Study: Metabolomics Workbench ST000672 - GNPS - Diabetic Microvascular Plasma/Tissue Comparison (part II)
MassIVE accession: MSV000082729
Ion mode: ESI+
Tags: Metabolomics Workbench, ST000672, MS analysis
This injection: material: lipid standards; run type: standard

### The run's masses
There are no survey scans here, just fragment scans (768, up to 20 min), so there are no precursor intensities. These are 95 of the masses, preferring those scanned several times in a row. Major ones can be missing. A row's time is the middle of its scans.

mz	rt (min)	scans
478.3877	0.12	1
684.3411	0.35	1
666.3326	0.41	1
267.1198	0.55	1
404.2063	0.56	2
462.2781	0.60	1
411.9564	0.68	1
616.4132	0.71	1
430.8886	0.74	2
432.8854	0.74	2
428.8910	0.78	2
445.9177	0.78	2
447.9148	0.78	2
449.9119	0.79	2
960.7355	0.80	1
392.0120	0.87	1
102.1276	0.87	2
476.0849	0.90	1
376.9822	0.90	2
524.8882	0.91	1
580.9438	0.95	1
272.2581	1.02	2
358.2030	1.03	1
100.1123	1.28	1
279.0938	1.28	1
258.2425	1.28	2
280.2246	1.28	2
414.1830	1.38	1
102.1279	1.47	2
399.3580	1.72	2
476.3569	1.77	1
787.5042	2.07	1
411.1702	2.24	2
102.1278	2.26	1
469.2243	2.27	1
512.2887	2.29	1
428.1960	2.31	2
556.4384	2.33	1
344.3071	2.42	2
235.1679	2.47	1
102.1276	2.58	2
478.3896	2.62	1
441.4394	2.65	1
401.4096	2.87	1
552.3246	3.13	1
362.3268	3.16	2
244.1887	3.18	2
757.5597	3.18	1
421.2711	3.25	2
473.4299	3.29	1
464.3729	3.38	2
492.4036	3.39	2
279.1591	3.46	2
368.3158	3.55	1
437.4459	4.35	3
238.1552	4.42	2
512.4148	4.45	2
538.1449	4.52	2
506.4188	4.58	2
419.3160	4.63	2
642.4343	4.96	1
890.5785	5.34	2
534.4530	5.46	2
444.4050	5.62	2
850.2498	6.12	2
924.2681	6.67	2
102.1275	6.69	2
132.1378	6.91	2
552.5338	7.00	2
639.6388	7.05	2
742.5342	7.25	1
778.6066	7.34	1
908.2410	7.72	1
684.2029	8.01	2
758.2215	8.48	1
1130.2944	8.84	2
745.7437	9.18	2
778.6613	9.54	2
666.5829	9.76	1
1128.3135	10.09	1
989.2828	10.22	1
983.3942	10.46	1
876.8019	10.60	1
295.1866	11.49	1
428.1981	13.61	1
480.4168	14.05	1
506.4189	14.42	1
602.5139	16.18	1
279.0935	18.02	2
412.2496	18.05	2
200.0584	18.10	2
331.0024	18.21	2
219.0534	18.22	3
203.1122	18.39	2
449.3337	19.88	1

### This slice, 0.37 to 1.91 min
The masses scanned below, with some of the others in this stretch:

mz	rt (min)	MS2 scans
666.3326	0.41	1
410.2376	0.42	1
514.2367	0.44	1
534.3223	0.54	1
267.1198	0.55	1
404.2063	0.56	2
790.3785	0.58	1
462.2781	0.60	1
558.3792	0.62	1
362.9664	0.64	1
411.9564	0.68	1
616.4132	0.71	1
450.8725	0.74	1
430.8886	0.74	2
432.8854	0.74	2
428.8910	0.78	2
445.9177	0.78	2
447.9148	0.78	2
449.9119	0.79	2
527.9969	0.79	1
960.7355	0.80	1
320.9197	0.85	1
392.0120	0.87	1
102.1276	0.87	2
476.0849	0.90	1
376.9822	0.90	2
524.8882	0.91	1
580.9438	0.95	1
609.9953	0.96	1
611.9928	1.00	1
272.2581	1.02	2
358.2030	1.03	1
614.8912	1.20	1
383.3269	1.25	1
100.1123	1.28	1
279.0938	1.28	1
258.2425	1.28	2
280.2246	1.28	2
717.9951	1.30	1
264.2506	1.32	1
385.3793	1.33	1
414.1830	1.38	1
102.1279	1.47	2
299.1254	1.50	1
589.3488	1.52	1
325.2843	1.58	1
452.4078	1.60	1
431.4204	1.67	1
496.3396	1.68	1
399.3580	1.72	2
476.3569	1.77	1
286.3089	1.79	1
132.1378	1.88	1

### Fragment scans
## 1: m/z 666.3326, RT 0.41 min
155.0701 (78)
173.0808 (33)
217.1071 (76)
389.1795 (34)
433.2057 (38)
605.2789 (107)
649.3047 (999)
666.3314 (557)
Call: C30H52NO15+; most likely C30H48O15 as [M+NH4]+. No structure assigned. (p = 0.74). Class: Carboxylic acids and derivatives.
Peaks:
  m/z 155.0701 C8H11O3+
  m/z 217.1071 C10H17O5+
  m/z 605.2789 C28H45O14+ loss of C2H7NO
  m/z 649.3047 C30H49O15+ loss of NH3
  m/z 666.3314 C30H52NO15+ precursor
Candidates for C30H48O15 [M+NH4]+, with the chance of each:
  O=C1CCCCC(=O)OCCOCCOC(=O)CCCCC(=O)OCCOCCOC(=O)CCCCC(=O)OCCOCCO1 (in silico) (0.20)
  something else (0.80)

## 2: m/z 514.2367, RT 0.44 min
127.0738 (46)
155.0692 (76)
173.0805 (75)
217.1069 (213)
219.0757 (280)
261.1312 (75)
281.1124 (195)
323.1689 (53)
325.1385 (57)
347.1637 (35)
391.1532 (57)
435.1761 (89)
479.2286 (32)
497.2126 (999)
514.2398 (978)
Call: C23H36N3O10+; most likely C23H32N2O10 as [M+NH4]+. No structure assigned. (p = 0.75).
Peaks:
  m/z 173.0805 C8H13O4+
  m/z 217.1069 C10H17O5+
  m/z 219.0757 C11H11N2O3+
  m/z 281.1124 C13H17N2O5+
  m/z 325.1385 C15H21N2O6+
  m/z 435.1761 C21H27N2O8+
  m/z 497.2126 C23H33N2O10+ loss of NH3
  m/z 514.2398 C23H36N3O10+ precursor

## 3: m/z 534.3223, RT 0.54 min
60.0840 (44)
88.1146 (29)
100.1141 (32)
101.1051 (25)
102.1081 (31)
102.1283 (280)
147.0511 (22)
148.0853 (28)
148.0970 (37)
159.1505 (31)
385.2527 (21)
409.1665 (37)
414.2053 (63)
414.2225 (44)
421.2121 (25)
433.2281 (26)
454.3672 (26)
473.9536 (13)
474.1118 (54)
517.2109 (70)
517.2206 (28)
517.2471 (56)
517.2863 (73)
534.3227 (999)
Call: Low-mass fragments fit 159.1505 C8H19N2O+, 148.0970 C6H14NO3+, 102.1283 C6H16N+.

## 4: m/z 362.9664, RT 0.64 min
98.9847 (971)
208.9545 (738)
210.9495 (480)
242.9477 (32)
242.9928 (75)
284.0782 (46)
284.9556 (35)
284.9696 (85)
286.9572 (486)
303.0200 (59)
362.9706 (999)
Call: Reads as inorganic or metal-containing ion. (p = 0.80)

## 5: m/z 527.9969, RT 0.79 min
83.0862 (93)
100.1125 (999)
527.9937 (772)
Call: Low-mass fragments fit 100.1125 C6H14N+, 83.0862 C6H11+.

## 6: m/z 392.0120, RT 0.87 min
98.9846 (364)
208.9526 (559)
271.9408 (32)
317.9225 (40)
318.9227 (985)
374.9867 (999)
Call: Candidate ion formulas, none certain: C7H17NNaO12P2+ 0.16. Losses from the precursor: NH3 to 374.9867.

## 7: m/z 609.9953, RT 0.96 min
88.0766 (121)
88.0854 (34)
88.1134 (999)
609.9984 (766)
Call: Low-mass fragments fit 88.1134 C5H14N+, 88.0766 C4H10NO+.

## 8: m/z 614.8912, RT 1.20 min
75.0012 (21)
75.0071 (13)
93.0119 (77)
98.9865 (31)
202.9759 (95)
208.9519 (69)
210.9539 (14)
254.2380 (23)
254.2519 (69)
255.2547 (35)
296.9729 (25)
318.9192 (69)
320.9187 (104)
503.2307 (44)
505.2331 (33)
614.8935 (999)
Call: Reads as inorganic or metal-containing ion. (p = 0.80)

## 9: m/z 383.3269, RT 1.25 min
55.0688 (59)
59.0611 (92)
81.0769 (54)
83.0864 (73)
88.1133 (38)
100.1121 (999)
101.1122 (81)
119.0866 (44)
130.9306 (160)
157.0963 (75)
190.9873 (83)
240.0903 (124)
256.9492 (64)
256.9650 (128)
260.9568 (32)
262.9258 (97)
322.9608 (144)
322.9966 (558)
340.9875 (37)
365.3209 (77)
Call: Low-mass fragments fit 100.1121 C6H14N+, 83.0864 C6H11+, 59.0611 C2H7N2+.

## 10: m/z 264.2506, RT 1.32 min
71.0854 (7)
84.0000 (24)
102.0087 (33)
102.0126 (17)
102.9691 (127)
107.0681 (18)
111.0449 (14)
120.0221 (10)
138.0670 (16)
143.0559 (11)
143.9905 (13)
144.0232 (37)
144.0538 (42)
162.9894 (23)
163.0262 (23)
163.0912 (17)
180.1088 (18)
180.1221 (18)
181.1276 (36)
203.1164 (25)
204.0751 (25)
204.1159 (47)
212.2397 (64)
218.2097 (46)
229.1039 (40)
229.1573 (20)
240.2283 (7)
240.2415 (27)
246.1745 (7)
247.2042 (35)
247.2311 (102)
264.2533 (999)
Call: Losses from the precursor: C2H6O to 218.2097.

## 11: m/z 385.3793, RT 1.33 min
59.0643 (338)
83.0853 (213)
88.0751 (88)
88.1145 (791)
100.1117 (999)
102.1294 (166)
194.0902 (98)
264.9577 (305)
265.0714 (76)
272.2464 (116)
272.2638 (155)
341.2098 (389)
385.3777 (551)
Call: Low-mass fragments fit 100.1117 C6H14N+, 88.0751 C4H10NO+, 83.0853 C6H11+.

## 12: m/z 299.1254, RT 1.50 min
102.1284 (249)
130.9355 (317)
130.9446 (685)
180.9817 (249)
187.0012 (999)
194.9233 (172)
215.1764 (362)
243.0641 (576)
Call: Losses from the precursor: C4H8 to 243.0641. Low-mass fragments fit 102.1284 C6H16N+.

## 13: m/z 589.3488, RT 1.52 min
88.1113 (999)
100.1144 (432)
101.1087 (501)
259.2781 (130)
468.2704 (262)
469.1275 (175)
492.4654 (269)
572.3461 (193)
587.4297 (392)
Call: Low-mass fragments fit 101.1087 C5H13N2+, 88.1113 C5H14N+.

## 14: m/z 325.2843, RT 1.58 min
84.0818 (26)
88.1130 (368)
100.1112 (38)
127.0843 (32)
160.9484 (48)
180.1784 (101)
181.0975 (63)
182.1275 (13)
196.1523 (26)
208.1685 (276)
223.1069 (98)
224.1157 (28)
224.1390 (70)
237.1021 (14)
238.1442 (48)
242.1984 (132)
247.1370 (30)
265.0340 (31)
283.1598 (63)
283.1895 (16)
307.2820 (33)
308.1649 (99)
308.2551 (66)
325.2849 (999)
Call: Tentative composition C19H37N2O2+. (p = 0.71).
Peaks:
  m/z 84.0818 C5H10N+
  m/z 88.1130 C5H14N+
  m/z 100.1112 C6H14N+
  m/z 208.1685 C13H22NO+
  m/z 325.2849 C19H37N2O2+ precursor

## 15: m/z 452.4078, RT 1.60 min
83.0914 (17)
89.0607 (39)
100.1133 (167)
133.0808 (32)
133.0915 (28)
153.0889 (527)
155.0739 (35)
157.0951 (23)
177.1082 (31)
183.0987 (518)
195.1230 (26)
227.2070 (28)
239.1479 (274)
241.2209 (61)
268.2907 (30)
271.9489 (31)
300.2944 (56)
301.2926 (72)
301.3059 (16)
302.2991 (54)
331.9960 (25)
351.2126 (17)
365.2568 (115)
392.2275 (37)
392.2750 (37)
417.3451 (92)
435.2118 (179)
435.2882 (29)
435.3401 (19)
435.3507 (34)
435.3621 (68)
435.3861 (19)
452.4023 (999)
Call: Low-mass fragments fit 100.1133 C6H14N+, 89.0607 C4H9O2+.

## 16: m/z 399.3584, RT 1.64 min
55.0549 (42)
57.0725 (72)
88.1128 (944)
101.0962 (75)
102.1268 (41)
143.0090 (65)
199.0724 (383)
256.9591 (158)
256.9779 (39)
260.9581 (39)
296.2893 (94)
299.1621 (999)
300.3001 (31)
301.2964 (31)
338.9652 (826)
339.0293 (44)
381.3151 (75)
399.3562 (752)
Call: Tentative composition C23H47N2O3+. This scan alone may not settle the call.

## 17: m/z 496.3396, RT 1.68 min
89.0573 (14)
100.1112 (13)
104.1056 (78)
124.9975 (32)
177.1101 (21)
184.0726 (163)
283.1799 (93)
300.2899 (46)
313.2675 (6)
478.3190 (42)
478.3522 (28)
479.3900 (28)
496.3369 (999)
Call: Composition C24H51NO7P+; not identified further. Possibly formed in the source.

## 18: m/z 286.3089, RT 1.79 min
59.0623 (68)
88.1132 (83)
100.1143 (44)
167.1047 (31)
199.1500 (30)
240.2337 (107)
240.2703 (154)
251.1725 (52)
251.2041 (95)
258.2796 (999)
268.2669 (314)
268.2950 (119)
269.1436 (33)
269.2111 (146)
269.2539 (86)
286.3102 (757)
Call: Tentative composition C18H40NO+. (p = 0.54).
Peaks:
  m/z 88.1132 C5H14N+
  m/z 240.2703 C16H34N+ loss of C2H6O
  m/z 258.2796 C16H36NO+ loss of C2H4
  m/z 286.3102 C18H40NO+ precursor

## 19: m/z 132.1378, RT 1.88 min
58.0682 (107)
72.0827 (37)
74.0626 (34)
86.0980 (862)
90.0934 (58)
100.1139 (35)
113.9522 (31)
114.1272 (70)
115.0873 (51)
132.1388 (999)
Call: Tentative composition C7H18NO+. This spectrum alone may not be enough to confirm it.

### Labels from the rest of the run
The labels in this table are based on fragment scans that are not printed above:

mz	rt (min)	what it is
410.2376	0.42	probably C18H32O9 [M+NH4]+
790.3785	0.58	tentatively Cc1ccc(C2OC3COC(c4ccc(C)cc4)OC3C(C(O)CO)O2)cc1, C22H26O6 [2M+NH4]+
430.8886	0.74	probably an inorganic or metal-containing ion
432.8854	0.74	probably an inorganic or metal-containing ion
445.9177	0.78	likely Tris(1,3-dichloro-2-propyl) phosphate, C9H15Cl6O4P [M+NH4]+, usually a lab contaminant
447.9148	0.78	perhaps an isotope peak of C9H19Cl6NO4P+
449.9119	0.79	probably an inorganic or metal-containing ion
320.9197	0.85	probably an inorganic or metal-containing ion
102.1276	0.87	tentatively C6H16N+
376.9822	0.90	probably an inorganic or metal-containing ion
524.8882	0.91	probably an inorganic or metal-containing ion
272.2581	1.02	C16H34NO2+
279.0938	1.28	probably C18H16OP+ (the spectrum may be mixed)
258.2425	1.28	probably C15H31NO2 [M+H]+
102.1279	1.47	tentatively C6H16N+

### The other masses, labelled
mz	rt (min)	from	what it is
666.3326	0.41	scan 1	probably C30H48O15 [M+NH4]+
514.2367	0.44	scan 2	probably C23H32N2O10 [M+NH4]+
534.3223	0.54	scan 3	no label
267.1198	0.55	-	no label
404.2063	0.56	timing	probably [M+NH4]+ of the molecule that gives 790.3785 (C22H26O6)
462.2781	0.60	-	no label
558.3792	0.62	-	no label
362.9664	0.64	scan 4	probably an inorganic or metal-containing ion
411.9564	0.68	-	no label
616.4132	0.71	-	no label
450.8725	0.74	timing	probably [M+Na]+ of the molecule that gives 445.9177 (likely Tris(1,3-dichloro-2-propyl) phosphate), usually a lab contaminant
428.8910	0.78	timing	probably [M+H]+ of the molecule that gives 445.9177 (likely Tris(1,3-dichloro-2-propyl) phosphate), usually a lab contaminant
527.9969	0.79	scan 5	no label
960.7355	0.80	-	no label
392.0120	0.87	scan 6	no label
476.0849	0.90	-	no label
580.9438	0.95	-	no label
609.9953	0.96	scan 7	no label
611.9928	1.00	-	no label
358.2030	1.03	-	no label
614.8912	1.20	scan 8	probably an inorganic or metal-containing ion
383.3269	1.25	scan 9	no label
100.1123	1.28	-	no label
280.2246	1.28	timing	probably [M+Na]+ of the molecule that gives 258.2425 (C15H31NO2)
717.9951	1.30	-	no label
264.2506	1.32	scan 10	no label
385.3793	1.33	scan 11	no label
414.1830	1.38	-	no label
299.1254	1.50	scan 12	no label
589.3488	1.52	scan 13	no label
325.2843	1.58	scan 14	tentatively C19H37N2O2+
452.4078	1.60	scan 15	no label
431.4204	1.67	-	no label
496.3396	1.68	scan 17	probably C24H51NO7P+
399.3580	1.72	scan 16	tentatively C23H47N2O3+
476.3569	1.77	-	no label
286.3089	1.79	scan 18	tentatively C18H40NO+
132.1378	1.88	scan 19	tentatively C7H18NO+

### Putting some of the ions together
- At 0.58 min, 2 masses probably come from one molecule, tentatively Cc1ccc(C2OC3COC(c4ccc(C)cc4)OC3C(C(O)CO)O2)cc1 (C22H26O6): 790.3785 [2M+NH4]+ and 404.2063 [M+NH4]+.
- At 0.78 min, 3 masses probably come from one molecule, likely Tris(1,3-dichloro-2-propyl) phosphate (C9H15Cl6O4P), usually a lab contaminant: 445.9177 [M+NH4]+, 428.8910 [M+H]+ and 450.8725 [M+Na]+.
- At 1.28 min, 2 masses probably come from one molecule, C15H31NO2: 258.2425 [M+H]+ and 280.2246 [M+Na]+.